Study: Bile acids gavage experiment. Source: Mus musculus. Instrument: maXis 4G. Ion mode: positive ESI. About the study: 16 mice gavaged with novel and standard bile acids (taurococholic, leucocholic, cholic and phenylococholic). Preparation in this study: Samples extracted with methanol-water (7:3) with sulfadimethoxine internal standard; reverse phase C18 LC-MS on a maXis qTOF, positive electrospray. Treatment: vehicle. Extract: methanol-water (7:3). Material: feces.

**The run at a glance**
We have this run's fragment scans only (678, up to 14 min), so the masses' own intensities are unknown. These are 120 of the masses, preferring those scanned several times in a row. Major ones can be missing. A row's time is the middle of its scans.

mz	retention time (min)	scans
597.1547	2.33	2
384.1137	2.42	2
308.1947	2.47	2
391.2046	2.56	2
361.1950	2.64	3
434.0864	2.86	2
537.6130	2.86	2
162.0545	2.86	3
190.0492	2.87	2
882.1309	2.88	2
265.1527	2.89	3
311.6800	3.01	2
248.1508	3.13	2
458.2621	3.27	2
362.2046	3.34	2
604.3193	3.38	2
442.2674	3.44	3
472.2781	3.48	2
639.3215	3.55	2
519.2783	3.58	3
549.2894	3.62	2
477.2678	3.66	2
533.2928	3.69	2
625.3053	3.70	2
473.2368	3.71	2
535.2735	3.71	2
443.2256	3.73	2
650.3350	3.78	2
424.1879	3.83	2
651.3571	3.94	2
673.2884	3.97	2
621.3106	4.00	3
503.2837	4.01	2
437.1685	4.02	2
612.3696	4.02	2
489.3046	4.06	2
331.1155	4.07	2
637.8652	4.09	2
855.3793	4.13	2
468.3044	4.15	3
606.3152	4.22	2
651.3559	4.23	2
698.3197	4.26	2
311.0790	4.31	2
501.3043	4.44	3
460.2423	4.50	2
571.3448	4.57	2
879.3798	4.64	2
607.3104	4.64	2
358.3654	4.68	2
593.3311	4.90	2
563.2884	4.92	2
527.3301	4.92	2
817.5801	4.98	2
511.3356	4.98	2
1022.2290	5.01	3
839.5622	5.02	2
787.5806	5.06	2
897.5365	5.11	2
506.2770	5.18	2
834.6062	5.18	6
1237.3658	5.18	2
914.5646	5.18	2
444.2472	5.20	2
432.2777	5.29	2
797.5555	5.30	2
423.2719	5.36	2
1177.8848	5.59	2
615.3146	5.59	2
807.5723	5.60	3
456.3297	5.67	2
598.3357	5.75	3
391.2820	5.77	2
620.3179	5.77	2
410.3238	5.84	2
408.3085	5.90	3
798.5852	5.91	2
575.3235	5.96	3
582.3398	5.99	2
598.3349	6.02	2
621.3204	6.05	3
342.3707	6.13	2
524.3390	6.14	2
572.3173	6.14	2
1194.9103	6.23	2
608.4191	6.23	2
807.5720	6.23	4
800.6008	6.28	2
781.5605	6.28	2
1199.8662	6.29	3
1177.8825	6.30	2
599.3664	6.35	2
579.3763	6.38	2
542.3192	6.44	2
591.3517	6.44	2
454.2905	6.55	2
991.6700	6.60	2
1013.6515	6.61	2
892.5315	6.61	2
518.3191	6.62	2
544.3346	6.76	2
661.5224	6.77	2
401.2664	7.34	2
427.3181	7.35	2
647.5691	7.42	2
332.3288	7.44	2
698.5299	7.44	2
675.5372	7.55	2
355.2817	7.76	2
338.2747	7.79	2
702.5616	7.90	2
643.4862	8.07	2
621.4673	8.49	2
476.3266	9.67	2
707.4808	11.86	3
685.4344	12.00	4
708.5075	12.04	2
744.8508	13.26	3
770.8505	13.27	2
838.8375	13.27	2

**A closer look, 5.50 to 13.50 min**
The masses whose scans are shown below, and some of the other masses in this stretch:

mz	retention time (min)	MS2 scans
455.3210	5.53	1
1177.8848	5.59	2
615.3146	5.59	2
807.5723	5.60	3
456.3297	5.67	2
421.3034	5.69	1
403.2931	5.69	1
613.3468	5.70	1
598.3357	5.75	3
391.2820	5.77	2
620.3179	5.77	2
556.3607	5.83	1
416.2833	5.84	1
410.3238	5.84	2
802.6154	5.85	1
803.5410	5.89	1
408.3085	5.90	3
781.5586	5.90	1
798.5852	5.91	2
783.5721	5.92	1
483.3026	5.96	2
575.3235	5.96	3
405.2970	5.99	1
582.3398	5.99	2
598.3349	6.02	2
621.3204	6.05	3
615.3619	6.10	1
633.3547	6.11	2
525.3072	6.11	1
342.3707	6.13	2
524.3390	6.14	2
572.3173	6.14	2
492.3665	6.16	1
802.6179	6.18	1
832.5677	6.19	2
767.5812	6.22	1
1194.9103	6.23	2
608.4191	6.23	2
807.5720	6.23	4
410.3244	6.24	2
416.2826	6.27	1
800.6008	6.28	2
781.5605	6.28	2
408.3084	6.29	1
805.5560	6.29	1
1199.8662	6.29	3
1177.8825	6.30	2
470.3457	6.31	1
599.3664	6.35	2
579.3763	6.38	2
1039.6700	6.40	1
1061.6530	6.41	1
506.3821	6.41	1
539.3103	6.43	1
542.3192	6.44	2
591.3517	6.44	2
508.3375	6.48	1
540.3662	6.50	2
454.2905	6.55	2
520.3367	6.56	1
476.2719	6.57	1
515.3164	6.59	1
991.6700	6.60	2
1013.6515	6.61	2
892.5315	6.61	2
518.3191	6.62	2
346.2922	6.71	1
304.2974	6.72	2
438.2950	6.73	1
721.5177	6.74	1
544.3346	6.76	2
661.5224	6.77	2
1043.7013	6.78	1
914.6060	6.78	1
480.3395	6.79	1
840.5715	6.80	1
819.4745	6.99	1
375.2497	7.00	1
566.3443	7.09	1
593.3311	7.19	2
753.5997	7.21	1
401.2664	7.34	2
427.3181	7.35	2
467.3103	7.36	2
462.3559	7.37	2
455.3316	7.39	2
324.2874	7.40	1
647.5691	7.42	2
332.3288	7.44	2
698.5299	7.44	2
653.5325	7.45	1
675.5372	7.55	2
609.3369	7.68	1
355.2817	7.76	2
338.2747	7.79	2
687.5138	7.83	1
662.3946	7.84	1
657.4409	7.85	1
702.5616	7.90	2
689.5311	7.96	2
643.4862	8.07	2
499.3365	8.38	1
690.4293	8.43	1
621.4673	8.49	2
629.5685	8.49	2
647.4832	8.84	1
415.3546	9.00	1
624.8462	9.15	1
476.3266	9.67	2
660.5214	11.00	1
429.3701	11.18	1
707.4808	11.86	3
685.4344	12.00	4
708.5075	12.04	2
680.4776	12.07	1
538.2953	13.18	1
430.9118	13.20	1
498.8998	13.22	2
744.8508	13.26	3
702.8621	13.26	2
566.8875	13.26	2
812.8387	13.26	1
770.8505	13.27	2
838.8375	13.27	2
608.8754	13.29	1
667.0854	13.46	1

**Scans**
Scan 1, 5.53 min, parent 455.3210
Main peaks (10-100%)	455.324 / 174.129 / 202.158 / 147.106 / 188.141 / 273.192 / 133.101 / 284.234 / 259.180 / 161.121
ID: Low-mass fragments fit 174.129 C12H16N+, 133.101 C10H13+.

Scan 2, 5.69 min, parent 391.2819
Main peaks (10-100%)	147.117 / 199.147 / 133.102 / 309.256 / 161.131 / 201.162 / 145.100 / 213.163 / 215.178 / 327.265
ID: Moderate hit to 12-Ketolithocholic acid, CC(CCC(=O)O)C1CCC2C3CCC4CC(O)CCC4(C)C3CC(=O)C12C; C24H38O4 as [M+H]+. The formula is firmer than the structure. Belongs to Lipids and lipid-like molecules > Steroids and steroid derivatives.
Annotated peaks: 133.102 C10H13+; 145.100 C11H13+; 147.117 C11H15+; 199.147 C15H19+; 201.162 C15H21+; 213.163 C16H21+; 215.178 C16H23+; 309.256 C23H33+

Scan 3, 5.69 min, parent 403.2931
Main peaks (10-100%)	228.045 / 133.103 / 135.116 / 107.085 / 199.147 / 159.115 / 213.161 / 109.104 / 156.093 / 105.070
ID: Low-mass fragments fit 105.070 C8H9+.

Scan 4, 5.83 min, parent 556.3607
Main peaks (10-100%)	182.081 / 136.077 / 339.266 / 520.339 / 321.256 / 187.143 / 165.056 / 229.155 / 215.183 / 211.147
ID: Level 3: C33H49NO6 | [M+H]+ | Tyr-DCA or isomer | CC(CCC(=O)NC(Cc1ccc(O)cc1)C(=O)O)C1CCC2C3CCC4CC(O)CCC4(C)C3CC(O)C12C Ambiguous: Tyr-CDCA (CC(CCC(=O)NC(Cc1ccc(O)cc1)C(=O)O)C1CCC2C3C(O)CC4CC(O)CCC4(C)C3CCC12C) fits too.
Annotated peaks: 136.077 C8H10NO+; 182.081 C9H12NO3+; 211.147 C16H19+; 321.256 C24H33+; 339.266 C24H35O+; 520.339 C33H46NO4+ (loss of 2 H2O)

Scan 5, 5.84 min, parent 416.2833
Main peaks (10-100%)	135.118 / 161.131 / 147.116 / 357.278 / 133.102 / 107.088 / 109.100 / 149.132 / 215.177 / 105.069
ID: [M+Na]+ of C24H40O4; a weak lead is ChenoDeoxyCholic acid, CC(CCC(=O)O)C1CCC2C3C(O)CC4CC(O)CCC4(C)C3CCC12C or something close to it. What was isolated is the M+1 isotope of that ion. Confidence 0.54.

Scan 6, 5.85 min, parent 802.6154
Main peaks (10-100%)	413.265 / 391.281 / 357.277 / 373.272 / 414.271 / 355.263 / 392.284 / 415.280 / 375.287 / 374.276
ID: Ion formula C48H84NO8+; adduct and structure open. This ion alone may not settle the call.

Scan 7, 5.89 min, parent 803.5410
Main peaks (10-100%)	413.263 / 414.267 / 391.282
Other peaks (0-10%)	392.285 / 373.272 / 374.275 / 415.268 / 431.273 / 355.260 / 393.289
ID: Ion formula C48H76NaO8+; adduct and structure open. Confidence 1.00.
Annotated peaks: 413.263 C24H38NaO4+

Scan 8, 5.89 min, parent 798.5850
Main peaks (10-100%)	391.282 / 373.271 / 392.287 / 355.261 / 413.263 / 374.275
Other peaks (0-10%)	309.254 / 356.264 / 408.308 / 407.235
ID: Tentatively 12-Ketolithocholic acid, CC(CCC(=O)O)C1CCC2C3CCC4CC(O)CCC4(C)C3CC(=O)C12C (C24H38O4, [2M+NH4]+). Confidence 0.51. Likely class: Steroids and steroid derivatives. This ion alone may not settle the call.
Annotated peaks: 355.261 C24H35O2+; 373.271 C24H37O3+; 391.282 C24H39O4+; 408.308 C24H42NO4+

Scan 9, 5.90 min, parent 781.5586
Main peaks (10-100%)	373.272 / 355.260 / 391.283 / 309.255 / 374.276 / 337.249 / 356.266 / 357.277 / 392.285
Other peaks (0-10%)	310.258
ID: Comes out with scan 8, and the two masses fit one molecule, C24H38O4, as [2M+NH4]+ there and [2M+H]+ here. That would make the ion C48H77O8+.
Annotated peaks: 309.255 C23H33+; 355.260 C24H35O2+; 357.277 C24H37O2+; 373.272 C24H37O3+; 391.283 C24H39O4+

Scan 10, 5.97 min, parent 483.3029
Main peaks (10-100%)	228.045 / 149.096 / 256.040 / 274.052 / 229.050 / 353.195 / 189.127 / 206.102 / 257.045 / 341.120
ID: Ion formula probably C28H44NaO5+. This ion alone may not settle the call. Some main peaks are unassigned, so the spectrum may be mixed.

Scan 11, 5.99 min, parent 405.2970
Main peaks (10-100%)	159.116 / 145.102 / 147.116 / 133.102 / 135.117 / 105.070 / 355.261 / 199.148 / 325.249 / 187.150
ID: Ion formula C25H41O4+; adduct and structure open. Confidence 1.00. Likely class: Steroids and steroid derivatives.
Annotated peaks: 105.070 C8H9+; 135.117 C10H15+; 145.102 C11H13+; 147.116 C11H15+; 159.116 C12H15+; 199.148 C15H19+; 355.261 C24H35O2+

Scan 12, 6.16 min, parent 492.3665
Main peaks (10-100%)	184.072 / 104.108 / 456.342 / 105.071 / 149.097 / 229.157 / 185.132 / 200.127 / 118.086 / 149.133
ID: Low-mass fragments fit 149.133 C11H17+, 149.097 C10H13O+, 118.086 C5H12NO2+, 105.071 C8H9+, 104.108 C5H14NO+. Possible markers: 104.108 (choline).

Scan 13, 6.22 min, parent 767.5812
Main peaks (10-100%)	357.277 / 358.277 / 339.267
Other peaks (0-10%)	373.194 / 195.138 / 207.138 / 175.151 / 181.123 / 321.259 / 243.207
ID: C48H79O7+; most likely C48H78O7 as [M+H]+. No structure assigned. Confidence 0.86.
Annotated peaks: 181.123 C11H17O2+; 195.138 C12H19O2+; 207.138 C13H19O2+; 321.259 C24H33+; 339.267 C24H35O+; 357.277 C24H37O2+; 373.194 C29H25+
Structure candidates for C48H78O7 [M+H]+, most likely first: CC(CCC(=O)OC1CCC2(C)C(C1)CC(O)C1C2CCC2(C)C(C(C)CCC(=O)O)CCC12)C1CCC2C3C(O)CC4CC(O)CCC4(C)C3CCC12C: 0.12; CC(CCC(=O)OC1CCC2(C)C(CCC3C2CC(O)C2(C)C(C(C)CCC(=O)O)CCC32)C1)C1CCC2C3CCC4CC(O)CCC4(C)C3CC(O)C12C: 0.08; CC(CCC(=O)O)C1CCC2C3C(O)CC4CC(OC(=O)CCC(C)C5CCC6C7CCC8CC(O)CCC8(C)C7CC(O)C56C)CCC4(C)C3CCC12C: 0.03; CC(CCC(=O)OC1CCC2(C)C(C1)CC(O)C1C2CCC2(C)C(C(C)CCC(=O)O)CCC12)C1CCC2C3CC(O)C4CC(O)CCC4(C)C3CCC12C: 0.03; CC(CCC(=O)OC1CC2CC(O)CCC2(C)C2CCC3(C)C(C(C)CCC(=O)O)CCC3C12)C1CCC2C3C(O)CC4CC(O)CCC4(C)C3CCC12C: 0.03; other: 0.71

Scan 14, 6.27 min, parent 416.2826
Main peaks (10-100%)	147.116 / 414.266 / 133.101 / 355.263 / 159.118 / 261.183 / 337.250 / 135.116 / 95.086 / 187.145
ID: Ion formula C24H40NaO4+; adduct and structure open. Confidence 0.93. Likely class: Steroids and steroid derivatives. What was isolated is the M+1 isotope of that ion.

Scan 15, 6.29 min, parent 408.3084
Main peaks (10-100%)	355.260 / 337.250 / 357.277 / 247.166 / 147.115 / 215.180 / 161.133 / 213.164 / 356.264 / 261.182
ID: [M+NH4]+ of C24H38O4; a weak lead is 7alpha-hydroxy-3-oxo-5beta-cholan-24-oate, CC(CCC(=O)O)C1CCC2C3C(O)CC4CC(=O)CCC4(C)C3CCC12C or something close to it. Confidence 0.66. Likely class: Steroids and steroid derivatives.
Annotated peaks: 161.133 C12H17+; 213.164 C16H21+; 215.180 C16H23+; 337.250 C24H33O+; 355.260 C24H35O2+ (loss of 2 H2O + NH3)
Structure candidates for C24H38O4 [M+NH4]+, most likely first: 7alpha-hydroxy-3-oxo-5beta-cholan-24-oate, CC(CCC(=O)O)C1CCC2C3C(O)CC4CC(=O)CCC4(C)C3CCC12C: 0.40; 12alpha-hydroxy-3-oxo-5beta-cholan-24-oate, CC(CCC(=O)O)C1CCC2C3CCC4CC(=O)CCC4(C)C3CC(O)C12C: 0.24; 3beta-Hydroxy-11-oxo-5beta-cholan-24-oic Acid, CC(CCC(=O)O)C1CCC2C3CCC4CC(O)CCC4(C)C3C(=O)CC12C: 0.06; CC(CCC(=O)O)C1CCC2C3CC(=O)C4CC(O)CCC4(C)C3CCC12C: 0.05; other: 0.25

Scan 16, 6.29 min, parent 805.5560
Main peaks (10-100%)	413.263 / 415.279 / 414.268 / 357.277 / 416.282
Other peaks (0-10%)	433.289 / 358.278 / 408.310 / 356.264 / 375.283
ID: [M+Na]+ of C48H78O8; a weak lead is CC(CCC(=O)O)C1CCC2C3C(O)CC4CC(OC(=O)CCC(C)C5CCC6C7C(O)CC8CC(O)CCC8(C)C7CC(O)C56C)CCC4(C)C3CCC12C or something close to it. This ion alone may not settle the call. Confidence 0.50.
Annotated peaks: 413.263 C24H38NaO4+; 415.279 C24H40NaO4+

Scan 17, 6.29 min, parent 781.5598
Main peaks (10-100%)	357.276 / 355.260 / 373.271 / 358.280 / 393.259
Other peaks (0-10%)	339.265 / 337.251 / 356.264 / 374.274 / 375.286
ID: Appears at about the same time as scan 15, and together they fit one molecule, C24H38O4, as [M+NH4]+ there and [2M+H]+ here. So this ion is probably C48H77O8+.
Annotated peaks: 337.251 C24H33O+; 339.265 C24H35O+; 355.260 C24H35O2+; 357.276 C24H37O2+; 373.271 C24H37O3+; 393.259 C30H33+
Structure candidates, most likely first: 7alpha-hydroxy-3-oxo-5beta-cholan-24-oate, CC(CCC(=O)O)C1CCC2C3C(O)CC4CC(=O)CCC4(C)C3CCC12C as [2M+H]+: 0.10; CC(CCC(=O)O)C1CCC2C3C(O)CC4CC(OC(=O)CCC(C)C5CCC6C7C(O)CC8CC(O)CCC8(C)C7CC(=O)C56C)CCC4(C)C3CCC12C as [M+H]+: 0.05; 12alpha-hydroxy-3-oxo-5beta-cholan-24-oate, CC(CCC(=O)O)C1CCC2C3CCC4CC(=O)CCC4(C)C3CC(O)C12C as [2M+H]+: 0.04; other: 0.81

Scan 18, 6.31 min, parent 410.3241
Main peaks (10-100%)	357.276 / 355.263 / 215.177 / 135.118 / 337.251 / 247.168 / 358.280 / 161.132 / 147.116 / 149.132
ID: [M+NH4]+ of C24H40O4; probably Deoxycholic acid, CC(CCC(=O)O)C1CCC2C3CCC4CC(O)CCC4(C)C3CC(O)C12C or a near isomer. Confidence 0.84. Likely class: Steroids and steroid derivatives. This scan alone may not settle the call.
Annotated peaks: 135.118 C10H15+; 147.116 C11H15+; 149.132 C11H17+; 161.132 C12H17+; 215.177 C16H23+; 357.276 C24H37O2+ (loss of 2 H2O + NH3)
Structure candidates for C24H40O4 [M+NH4]+, most likely first: Deoxycholic acid, CC(CCC(=O)O)C1CCC2C3CCC4CC(O)CCC4(C)C3CC(O)C12C: 0.13; Hyodeoxycholic acid, CC(CCC(=O)O)C1CCC2C3CC(O)C4CC(O)CCC4(C)C3CCC12C: 0.10; ChenoDeoxyCholic acid, CC(CCC(=O)O)C1CCC2C3C(O)CC4CC(O)CCC4(C)C3CCC12C: 0.07; CC1CCC2(C)C(C1)CC(O)C1C3CCC(C(C)CCC(=O)O)C3C(O)CC12: 0.06; CC(CCC(=O)O)C1CCC2C3CCC4CC(O)CCC4(C)C3C(O)CC12C: 0.04; other: 0.60

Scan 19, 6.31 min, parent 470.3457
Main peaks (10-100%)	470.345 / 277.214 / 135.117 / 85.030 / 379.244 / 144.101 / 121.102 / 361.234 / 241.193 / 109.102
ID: Ion formula probably C26H48NO6+. Confidence 0.69.
Annotated peaks: 109.102 C8H13+; 121.102 C9H13+; 135.117 C10H15+; 144.101 C7H14NO2+; 241.193 C18H25+; 277.214 C18H29O2+; 470.345 C26H48NO6+ (precursor)

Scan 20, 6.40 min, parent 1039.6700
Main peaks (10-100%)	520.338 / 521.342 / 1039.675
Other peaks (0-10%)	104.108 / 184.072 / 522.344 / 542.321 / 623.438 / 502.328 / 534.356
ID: Ion formula probably C52H101N2O14P2+. Some main peaks are unassigned, so the spectrum may be mixed.

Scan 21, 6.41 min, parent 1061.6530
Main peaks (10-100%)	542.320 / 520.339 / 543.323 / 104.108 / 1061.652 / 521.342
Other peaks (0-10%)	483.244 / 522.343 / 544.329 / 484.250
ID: Ion formula probably C52H100N2NaO14P2+. Some main peaks are unassigned, so the spectrum may be mixed.

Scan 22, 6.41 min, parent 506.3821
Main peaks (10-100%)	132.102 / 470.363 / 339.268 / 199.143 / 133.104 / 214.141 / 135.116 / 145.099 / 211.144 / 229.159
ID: [M+H]+ of C30H51NO5; probably leucinodeoxycholic acid, CC(C)CC(NC(=O)CCC(C)C1CCC2C3CCC4CC(O)CCC4(C)C3CC(O)C12C)C(=O)O or a near isomer. Some main peaks are unassigned, so the spectrum may be mixed.

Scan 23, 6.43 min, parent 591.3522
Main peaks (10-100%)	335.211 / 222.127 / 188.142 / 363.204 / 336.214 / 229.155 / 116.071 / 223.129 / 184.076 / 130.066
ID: Ion formula probably C34H47N4O5+. Confidence 0.63.
Annotated peaks: 116.071 C5H10NO2+; 130.066 C9H8N+; 184.076 C12H10NO+; 188.142 C13H18N+; 222.127 C16H16N+; 229.155 C11H21N2O3+; 335.211 C22H27N2O+

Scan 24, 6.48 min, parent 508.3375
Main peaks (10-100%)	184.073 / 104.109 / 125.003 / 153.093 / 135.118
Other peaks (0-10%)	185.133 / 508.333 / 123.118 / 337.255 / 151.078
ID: Likely the lipid LPC 17:1 (C25H50NO7P, [M+H]+). Confidence 0.76.
Annotated peaks: 123.118 C9H15+; 135.118 C10H15+; 184.073 C5H15NO4P+; 185.133 C14H17+; 508.333 C25H51NO7P+ (precursor)

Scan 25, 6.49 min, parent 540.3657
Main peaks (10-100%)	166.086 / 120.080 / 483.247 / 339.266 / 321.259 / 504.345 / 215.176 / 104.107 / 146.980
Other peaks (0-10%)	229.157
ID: C33H50NO5+; most likely C33H49NO5 as [M+H]+. No structure assigned. Confidence 0.94. Likely class: Steroids and steroid derivatives.
Annotated peaks: 104.107 C5H14NO+; 120.080 C8H10N+; 166.086 C9H12NO2+; 229.157 C16H21O+; 321.259 C24H33+; 339.266 C24H35O+; 504.345 C33H46NO3+ (loss of 2 H2O)
Structure candidates for C33H49NO5 [M+H]+, most likely first: Phe-DCA, CC(CCC(=O)NC(Cc1ccccc1)C(=O)O)C1CCC2C3CCC4CC(O)CCC4(C)C3CC(O)C12C: 0.09; Phenylalanine conjugated chenodeoxycholic acid, CC(CCC(=O)NC(Cc1ccccc1)C(=O)O)C1CCC2C3C(O)CC4CC(O)CCC4(C)C3CCC12C: 0.07; other: 0.84

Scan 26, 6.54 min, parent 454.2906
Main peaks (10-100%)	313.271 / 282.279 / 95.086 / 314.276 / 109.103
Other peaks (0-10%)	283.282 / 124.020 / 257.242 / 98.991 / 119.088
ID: LPE 16:0, C21H44NO7P, [M+H]+; lysophosphatidylethanolamine by its class-specific fragments.
Annotated peaks: 95.086 C7H11+; 282.279 C18H36NO+; 313.271 C19H37O3+

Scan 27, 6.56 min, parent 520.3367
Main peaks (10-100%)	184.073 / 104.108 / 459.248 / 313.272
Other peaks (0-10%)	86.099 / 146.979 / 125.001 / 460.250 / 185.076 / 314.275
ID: Tentatively the lipid LPC 18:2 (C26H50NO7P, [M+H]+). Confidence 0.53.
Annotated peaks: 125.001 C2H6O4P+; 184.073 C5H15NO4P+; 313.272 C19H37O3+

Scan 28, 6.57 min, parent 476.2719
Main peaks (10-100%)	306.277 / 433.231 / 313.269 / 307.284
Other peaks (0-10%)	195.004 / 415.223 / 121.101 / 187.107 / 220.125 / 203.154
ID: Appears at about the same time as scan 26, and the two masses fit one molecule, C21H44NO7P, as [M+H]+ there and [M+Na]+ here. Tentatively the lipid LPE 16:0 (C21H44NO7P, [M+Na]+). Confidence 0.59.
Annotated peaks: 121.101 C9H13+; 415.223 C19H37NaO6P+ (loss of C2H7NO); 433.231 C19H39NaO7P+ (loss of C2H5N)

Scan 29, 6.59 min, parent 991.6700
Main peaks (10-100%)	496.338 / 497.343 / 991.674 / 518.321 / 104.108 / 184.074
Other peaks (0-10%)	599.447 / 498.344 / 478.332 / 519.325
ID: Ion formula probably C48H101N2O14P2+. Confidence 0.82. Likely class: Glycerophospholipids.
Annotated peaks: 104.108 C5H14NO+; 184.074 C5H15NO4P+; 991.674 C48H101N2O14P2+ (precursor)

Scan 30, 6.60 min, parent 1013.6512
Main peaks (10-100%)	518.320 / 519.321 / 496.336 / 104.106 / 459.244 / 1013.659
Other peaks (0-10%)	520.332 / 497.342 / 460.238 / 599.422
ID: Ion formula probably C48H100N2NaO14P2+. Confidence 0.74.
Annotated peaks: 104.106 C5H14NO+; 1013.659 C48H100N2NaO14P2+ (precursor)

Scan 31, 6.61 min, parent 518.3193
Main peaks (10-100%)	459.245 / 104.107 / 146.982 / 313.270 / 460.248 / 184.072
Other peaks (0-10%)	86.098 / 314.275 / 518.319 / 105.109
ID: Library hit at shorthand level: LPC 16:0 | C24H50NO7P | [M+Na]+. Branching and the place of the chain on the backbone are not determined.
Annotated peaks: 104.107 C5H14NO+; 146.982 C2H5NaO4P+; 459.245 C21H41NaO7P+ (loss of C3H9N); 518.319 C24H50NNaO7P+ (precursor)

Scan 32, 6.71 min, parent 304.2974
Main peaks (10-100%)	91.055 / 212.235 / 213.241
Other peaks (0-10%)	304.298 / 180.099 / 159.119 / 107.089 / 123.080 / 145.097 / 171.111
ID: Ion formula probably C21H38N+. This scan alone may not settle the call.

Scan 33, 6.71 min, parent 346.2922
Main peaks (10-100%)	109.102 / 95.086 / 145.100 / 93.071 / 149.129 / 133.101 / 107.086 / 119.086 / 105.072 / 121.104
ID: Formula candidates: C19H40NO4+ 0.53. If right, neutral C19H36O4, [M+NH4]+. Assuming C19H40NO4+: assigned product ions: 145.100 C11H13+, 133.101 C10H13+, 119.086 C9H11+, 109.102 C8H13+, 107.086 C8H11+, 95.086 C7H11+.

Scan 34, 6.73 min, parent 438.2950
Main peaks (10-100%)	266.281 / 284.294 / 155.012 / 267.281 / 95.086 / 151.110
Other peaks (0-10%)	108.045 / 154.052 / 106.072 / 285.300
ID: Ion formula C21H45NO6P+; adduct and structure open. This scan alone may not settle the call.

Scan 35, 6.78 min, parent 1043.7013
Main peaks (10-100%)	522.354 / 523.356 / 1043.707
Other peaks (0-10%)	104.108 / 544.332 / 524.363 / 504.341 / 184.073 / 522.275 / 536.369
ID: Ion formula C52H105N2O14P2+; adduct and structure open. Some main peaks are unassigned, so the spectrum may be mixed.

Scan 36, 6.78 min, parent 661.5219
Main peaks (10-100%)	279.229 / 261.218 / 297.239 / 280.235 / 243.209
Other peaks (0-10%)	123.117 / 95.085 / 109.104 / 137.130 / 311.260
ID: Low-mass fragments fit 123.117 C9H15+, 95.085 C7H11+.

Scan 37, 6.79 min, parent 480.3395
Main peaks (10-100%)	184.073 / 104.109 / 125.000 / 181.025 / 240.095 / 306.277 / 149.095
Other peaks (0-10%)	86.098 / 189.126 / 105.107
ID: C24H51NO6P+; most likely C24H50NO6P as [M+H]+. No structure assigned. Confidence 0.94.
Annotated peaks: 125.000 C2H6O4P+; 149.095 C10H13O+; 181.025 C5H10O5P+; 184.073 C5H15NO4P+; 189.126 C13H17O+

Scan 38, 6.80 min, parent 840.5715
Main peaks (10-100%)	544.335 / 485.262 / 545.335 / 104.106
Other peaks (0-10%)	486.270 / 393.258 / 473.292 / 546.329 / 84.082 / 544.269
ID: Ion formula probably C44H84NNaO10P+. This ion alone may not settle the call. Confidence 0.51.
Annotated peaks: 104.106 C5H14NO+

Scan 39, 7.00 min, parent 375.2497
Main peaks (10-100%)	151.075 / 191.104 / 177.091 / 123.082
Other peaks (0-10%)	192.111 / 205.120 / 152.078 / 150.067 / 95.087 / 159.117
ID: Ion formula probably C23H35O4+. This scan alone may not settle the call. Confidence 0.70.
Annotated peaks: 151.075 C9H11O2+; 177.091 C11H13O2+

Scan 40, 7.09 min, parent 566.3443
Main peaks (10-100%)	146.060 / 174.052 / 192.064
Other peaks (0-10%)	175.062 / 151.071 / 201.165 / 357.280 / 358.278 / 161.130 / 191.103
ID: C34H48NO6+; most likely C34H47NO6 as [M+H]+. No structure assigned. Confidence 0.87.
Annotated peaks: 146.060 C9H8NO+; 192.064 C10H10NO3+; 357.280 C24H37O2+
Structure candidates for C34H47NO6 [M+H]+, most likely first: CC(CCC(=O)O)C1CCC2C3C(O)CC4CC(OC(=O)CC5C(=O)Nc6ccccc65)CCC4(C)C3CCC12C (in silico): 0.17; CC(CCC(=O)O)C1CCC2C3CC(O)C4CC(OC(=O)CC5C(=O)Nc6ccccc65)CCC4(C)C3CCC12C (in silico): 0.05; other: 0.78

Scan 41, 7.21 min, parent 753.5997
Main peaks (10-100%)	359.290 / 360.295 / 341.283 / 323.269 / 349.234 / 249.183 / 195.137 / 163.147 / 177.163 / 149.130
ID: Ion formula C48H81O6+; adduct and structure open. Some main peaks are unassigned, so the spectrum may be mixed.

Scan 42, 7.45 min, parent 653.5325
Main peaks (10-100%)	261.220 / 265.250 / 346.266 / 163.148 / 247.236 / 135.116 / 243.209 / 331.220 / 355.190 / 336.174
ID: Ion formula probably C39H73O7+.
Annotated peaks: 135.116 C10H15+; 163.148 C12H19+; 243.209 C18H27+; 261.220 C18H29O+; 265.250 C18H33O+

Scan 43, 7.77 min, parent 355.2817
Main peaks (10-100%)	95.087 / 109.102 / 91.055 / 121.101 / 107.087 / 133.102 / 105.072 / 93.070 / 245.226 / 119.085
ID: C21H39O4+; most likely C21H38O4 as [M+H]+. No structure assigned. Confidence 0.99. Likely class: Fatty Acyls.
Annotated peaks: 91.055 C7H7+; 93.070 C7H9+; 95.087 C7H11+; 109.102 C8H13+; 119.085 C9H11+; 121.101 C9H13+; 133.102 C10H13+; 245.226 C18H29+

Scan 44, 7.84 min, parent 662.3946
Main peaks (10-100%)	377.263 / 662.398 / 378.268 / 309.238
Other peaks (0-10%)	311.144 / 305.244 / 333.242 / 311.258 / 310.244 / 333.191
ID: [M+Na]+ of C33H57N3O9, probably Enniatin B, CC(C)C1OC(=O)C(C(C)C)N(C)C(=O)C(C(C)C)OC(=O)C(C(C)C)N(C)C(=O)C(C(C)C)OC(=O)C(C(C)C)N(C)C1=O. Confidence 0.72. Likely class: Peptidomimetics. This ion alone may not settle the call.

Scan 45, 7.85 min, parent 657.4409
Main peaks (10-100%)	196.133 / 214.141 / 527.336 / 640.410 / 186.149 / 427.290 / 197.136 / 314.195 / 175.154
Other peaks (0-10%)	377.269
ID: Comes out with scan 44, and together they fit one molecule, C33H57N3O9, as [M+Na]+ there and [M+NH4]+ here. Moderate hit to Enniatin B, CC(C)C1OC(=O)C(C(C)C)N(C)C(=O)C(C(C)C)OC(=O)C(C(C)C)N(C)C(=O)C(C(C)C)OC(=O)C(C(C)C)N(C)C1=O; C33H57N3O9 as [M+NH4]+. The formula is firmer than the structure. Class: Organic acids and derivatives / Peptidomimetics.
Annotated peaks: 186.149 C10H20NO2+; 196.133 C11H18NO2+; 314.195 C16H28NO5+

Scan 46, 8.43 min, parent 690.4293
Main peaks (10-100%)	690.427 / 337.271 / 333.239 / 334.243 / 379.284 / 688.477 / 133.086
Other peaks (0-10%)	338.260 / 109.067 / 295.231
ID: Ion formula probably C35H61N3NaO9+. This ion alone may not settle the call. Confidence 0.53.
Annotated peaks: 338.260 C22H32N3+; 690.427 C35H61N3NaO9+ (precursor)

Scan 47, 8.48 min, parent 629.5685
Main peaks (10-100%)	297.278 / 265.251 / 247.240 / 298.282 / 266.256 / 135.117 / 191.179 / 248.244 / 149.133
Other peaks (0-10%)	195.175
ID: Ion formula C38H77O6+; adduct and structure open. Confidence 0.99. Likely class: Fatty Acyls.
Annotated peaks: 135.117 C10H15+; 149.133 C11H17+; 191.179 C14H23+; 195.175 C13H23O+; 247.240 C18H31+; 265.251 C18H33O+; 297.278 C19H37O2+

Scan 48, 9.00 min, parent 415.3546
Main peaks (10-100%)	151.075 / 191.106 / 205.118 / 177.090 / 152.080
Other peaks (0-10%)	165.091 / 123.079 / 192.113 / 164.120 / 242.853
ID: Ion formula probably C28H47O2+. Confidence 0.87. Likely class: Prenol lipids.
Annotated peaks: 123.079 C8H11O+; 151.075 C9H11O2+; 165.091 C10H13O2+; 177.090 C11H13O2+; 191.106 C12H15O2+
Structure candidates for C28H46O2 [M+H]+, most likely first: CC(C)=CCCC(C)CCCC(C)CCCC1(C)CCc2cc(O)c(C)c(C)c2O1: 0.28; CC(C)=CCCC(C)CCCC(C)CCCC1(C)CCc2c(C)c(O)cc(C)c2O1: 0.13; other: 0.59

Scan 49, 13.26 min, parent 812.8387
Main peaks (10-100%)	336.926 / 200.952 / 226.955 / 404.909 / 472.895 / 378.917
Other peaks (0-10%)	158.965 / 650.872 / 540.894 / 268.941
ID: Probably not a sample metabolite as such: salt cluster ion, C9H14O24PNa12+. Confidence 0.63.

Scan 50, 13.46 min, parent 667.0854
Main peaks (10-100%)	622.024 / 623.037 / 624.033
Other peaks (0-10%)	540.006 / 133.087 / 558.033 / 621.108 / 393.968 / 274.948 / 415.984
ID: No annotation.

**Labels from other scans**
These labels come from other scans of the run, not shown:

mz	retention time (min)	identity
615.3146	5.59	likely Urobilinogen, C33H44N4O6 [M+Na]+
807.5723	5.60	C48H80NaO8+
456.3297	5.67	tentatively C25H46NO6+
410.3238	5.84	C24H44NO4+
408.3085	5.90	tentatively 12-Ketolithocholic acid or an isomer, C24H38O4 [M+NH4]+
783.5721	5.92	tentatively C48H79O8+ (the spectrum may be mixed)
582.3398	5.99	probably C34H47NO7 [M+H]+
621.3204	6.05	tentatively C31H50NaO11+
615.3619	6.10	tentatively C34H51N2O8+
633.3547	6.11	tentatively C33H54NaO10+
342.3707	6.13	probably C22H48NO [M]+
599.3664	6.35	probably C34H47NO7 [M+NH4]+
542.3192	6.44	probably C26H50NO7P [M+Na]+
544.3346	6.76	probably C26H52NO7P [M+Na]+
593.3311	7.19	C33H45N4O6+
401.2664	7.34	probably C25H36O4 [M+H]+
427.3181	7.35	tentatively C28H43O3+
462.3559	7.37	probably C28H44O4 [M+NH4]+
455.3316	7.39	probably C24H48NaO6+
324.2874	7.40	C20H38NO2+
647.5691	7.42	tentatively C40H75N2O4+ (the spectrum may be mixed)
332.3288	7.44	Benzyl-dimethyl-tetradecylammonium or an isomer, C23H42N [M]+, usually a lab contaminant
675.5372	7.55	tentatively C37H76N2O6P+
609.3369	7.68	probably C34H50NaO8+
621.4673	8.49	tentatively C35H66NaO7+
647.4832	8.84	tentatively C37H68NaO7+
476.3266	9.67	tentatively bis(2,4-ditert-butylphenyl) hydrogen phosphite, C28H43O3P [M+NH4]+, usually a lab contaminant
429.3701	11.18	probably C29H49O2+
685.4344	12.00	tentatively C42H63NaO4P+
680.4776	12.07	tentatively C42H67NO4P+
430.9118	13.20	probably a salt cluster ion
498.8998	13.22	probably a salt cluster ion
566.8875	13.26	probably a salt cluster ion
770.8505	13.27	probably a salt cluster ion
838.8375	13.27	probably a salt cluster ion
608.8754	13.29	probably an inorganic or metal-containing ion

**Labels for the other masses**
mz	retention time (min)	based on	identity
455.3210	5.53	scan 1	unknown
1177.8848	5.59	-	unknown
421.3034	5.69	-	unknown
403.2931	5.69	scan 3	unknown
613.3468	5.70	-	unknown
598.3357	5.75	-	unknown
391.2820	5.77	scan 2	tentatively 12-Ketolithocholic acid or an isomer, C24H38O4 [M+H]+
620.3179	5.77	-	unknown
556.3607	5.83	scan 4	tentatively Tyr-DCA or an isomer, C33H49NO6 [M+H]+
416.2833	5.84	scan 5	perhaps an isotope peak of C24H40NaO4+
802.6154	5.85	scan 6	probably C48H84NO8+
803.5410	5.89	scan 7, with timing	probably [2M+Na]+ of the molecule that gives 408.3085 (tentatively 12-Ketolithocholic acid or an isomer)
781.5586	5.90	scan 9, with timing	probably [2M+H]+ of the molecule that gives 408.3085 (tentatively 12-Ketolithocholic acid or an isomer)
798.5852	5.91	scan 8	tentatively 12-Ketolithocholic acid, C24H38O4 [2M+NH4]+
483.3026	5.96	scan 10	tentatively C28H44NaO5+ (the spectrum may be mixed)
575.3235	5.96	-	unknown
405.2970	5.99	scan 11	C25H41O4+
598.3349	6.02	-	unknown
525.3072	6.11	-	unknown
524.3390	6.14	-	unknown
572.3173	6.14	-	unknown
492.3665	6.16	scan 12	unknown
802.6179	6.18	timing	probably [2M+NH4]+ of the molecule that gives 410.3244 (likely Deoxycholic acid or an isomer)
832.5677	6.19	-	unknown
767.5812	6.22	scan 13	probably C48H78O7 [M+H]+
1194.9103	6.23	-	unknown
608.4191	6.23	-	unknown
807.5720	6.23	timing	probably [2M+Na]+ of the molecule that gives 410.3244 (likely Deoxycholic acid or an isomer)
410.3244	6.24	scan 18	likely Deoxycholic acid or an isomer, C24H40O4 [M+NH4]+
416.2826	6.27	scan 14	perhaps an isotope peak of C24H40NaO4+
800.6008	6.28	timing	probably [M+NH4]+ of the molecule that gives 805.5560 (C48H78O8)
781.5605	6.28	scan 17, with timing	probably [2M+H]+ of the molecule that gives 408.3084 (tentatively 7alpha-hydroxy-3-oxo-5beta-cholan-24-oate or an isomer)
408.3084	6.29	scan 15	tentatively 7alpha-hydroxy-3-oxo-5beta-cholan-24-oate or an isomer, C24H38O4 [M+NH4]+
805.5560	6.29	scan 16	tentatively CC(CCC(=O)O)C1CCC2C3C(O)CC4CC(OC(=O)CCC(C)C5CCC6C7C(O)CC8CC(O)CCC8(C)C7CC(O)C56C)CCC4(C)C3CCC12C or an isomer, C48H78O8 [M+Na]+
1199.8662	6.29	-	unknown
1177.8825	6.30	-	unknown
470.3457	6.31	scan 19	tentatively C26H48NO6+
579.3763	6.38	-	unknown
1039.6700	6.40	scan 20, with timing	probably [2M+H]+ of the molecule that gives 542.3192 (C26H50NO7P)
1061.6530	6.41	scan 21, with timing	probably [2M+Na]+ of the molecule that gives 542.3192 (C26H50NO7P)
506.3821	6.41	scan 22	likely leucinodeoxycholic acid or an isomer, C30H51NO5 [M+H]+ (the spectrum may be mixed)
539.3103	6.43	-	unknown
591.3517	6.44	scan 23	tentatively C34H47N4O5+
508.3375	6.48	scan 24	likely LPC 17:1, C25H50NO7P [M+H]+
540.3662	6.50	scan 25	probably C33H49NO5 [M+H]+
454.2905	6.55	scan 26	LPE 16:0, C21H44NO7P [M+H]+
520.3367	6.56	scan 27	tentatively LPC 18:2, C26H50NO7P [M+H]+
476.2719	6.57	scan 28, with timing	probably [M+Na]+ of the molecule that gives 454.2905 (LPE 16:0)
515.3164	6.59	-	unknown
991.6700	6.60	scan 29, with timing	probably [2M+H]+ of the molecule that gives 518.3191 (putatively LPC 16:0)
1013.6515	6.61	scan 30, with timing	probably [2M+Na]+ of the molecule that gives 518.3191 (putatively LPC 16:0)
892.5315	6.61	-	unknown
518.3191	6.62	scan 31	putatively LPC 16:0, C24H50NO7P [M+Na]+
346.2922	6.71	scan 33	unknown
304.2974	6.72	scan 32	tentatively C21H38N+
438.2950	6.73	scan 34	probably C21H45NO6P+
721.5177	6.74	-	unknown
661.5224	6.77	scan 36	unknown
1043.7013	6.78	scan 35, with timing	probably [2M+H]+ of the molecule that gives 544.3346 (C26H52NO7P)
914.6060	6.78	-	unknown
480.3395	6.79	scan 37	probably C24H50NO6P [M+H]+
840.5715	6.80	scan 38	tentatively C44H84NNaO10P+
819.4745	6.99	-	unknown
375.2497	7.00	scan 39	tentatively C23H35O4+
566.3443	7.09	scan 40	probably C34H47NO6 [M+H]+
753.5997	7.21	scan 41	probably C48H81O6+ (the spectrum may be mixed)
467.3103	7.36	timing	probably [M+Na]+ of the molecule that gives 462.3559 (C28H44O4)
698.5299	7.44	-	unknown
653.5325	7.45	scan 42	tentatively C39H73O7+
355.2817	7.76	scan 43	probably C21H38O4 [M+H]+
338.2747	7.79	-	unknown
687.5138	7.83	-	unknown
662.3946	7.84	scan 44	likely Enniatin B, C33H57N3O9 [M+Na]+
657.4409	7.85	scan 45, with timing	probably [M+NH4]+ of the molecule that gives 662.3946 (likely Enniatin B)
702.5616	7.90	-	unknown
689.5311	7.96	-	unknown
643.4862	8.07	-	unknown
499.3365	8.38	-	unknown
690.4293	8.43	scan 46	tentatively C35H61N3NaO9+
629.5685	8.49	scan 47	C38H77O6+
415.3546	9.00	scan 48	tentatively C28H47O2+
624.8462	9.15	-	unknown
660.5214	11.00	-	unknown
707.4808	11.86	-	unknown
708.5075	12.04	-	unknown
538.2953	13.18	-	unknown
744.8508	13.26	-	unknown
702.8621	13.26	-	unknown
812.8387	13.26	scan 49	probably a salt cluster ion
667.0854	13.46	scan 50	unknown

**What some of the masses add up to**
- At 5.90 min, 3 masses probably come from one molecule, tentatively 12-Ketolithocholic acid or an isomer (C24H38O4): 408.3085 [M+NH4]+, 781.5586 [2M+H]+ and 803.5410 [2M+Na]+.
- At 6.24 min, 3 masses probably come from one molecule, likely Deoxycholic acid or an isomer (C24H40O4): 410.3244 [M+NH4]+, 807.5720 [2M+Na]+ and 802.6179 [2M+NH4]+.
- At 6.29 min, 2 masses probably come from one molecule, tentatively 7alpha-hydroxy-3-oxo-5beta-cholan-24-oate or an isomer (C24H38O4): 408.3084 [M+NH4]+ and 781.5605 [2M+H]+.
- At 6.29 min, 2 masses probably come from one molecule, tentatively CC(CCC(=O)O)C1CCC2C3C(O)CC4CC(OC(=O)CCC(C)C5CCC6C7C(O)CC8CC(O)CCC8(C)C7CC(O)C56C)CCC4(C)C3CCC12C or an isomer (C48H78O8): 805.5560 [M+Na]+ and 800.6008 [M+NH4]+.
- At 6.44 min, 3 masses probably come from one molecule, C26H50NO7P: 542.3192 [M+Na]+, 1039.6700 [2M+H]+ and 1061.6530 [2M+Na]+.
- At 6.55 min, 2 masses probably come from one molecule, LPE 16:0 (C21H44NO7P): 454.2905 [M+H]+ and 476.2719 [M+Na]+.
- At 6.62 min, 3 masses probably come from one molecule, putatively LPC 16:0 (C24H50NO7P): 518.3191 [M+Na]+, 991.6700 [2M+H]+ and 1013.6515 [2M+Na]+.
- At 6.76 min, 2 masses probably come from one molecule, C26H52NO7P: 544.3346 [M+Na]+ and 1043.7013 [2M+H]+.
- At 7.37 min, 2 masses probably come from one molecule, C28H44O4: 462.3559 [M+NH4]+ and 467.3103 [M+Na]+.
- At 7.84 min, 2 masses probably come from one molecule, likely Enniatin B (C33H57N3O9): 662.3946 [M+Na]+ and 657.4409 [M+NH4]+.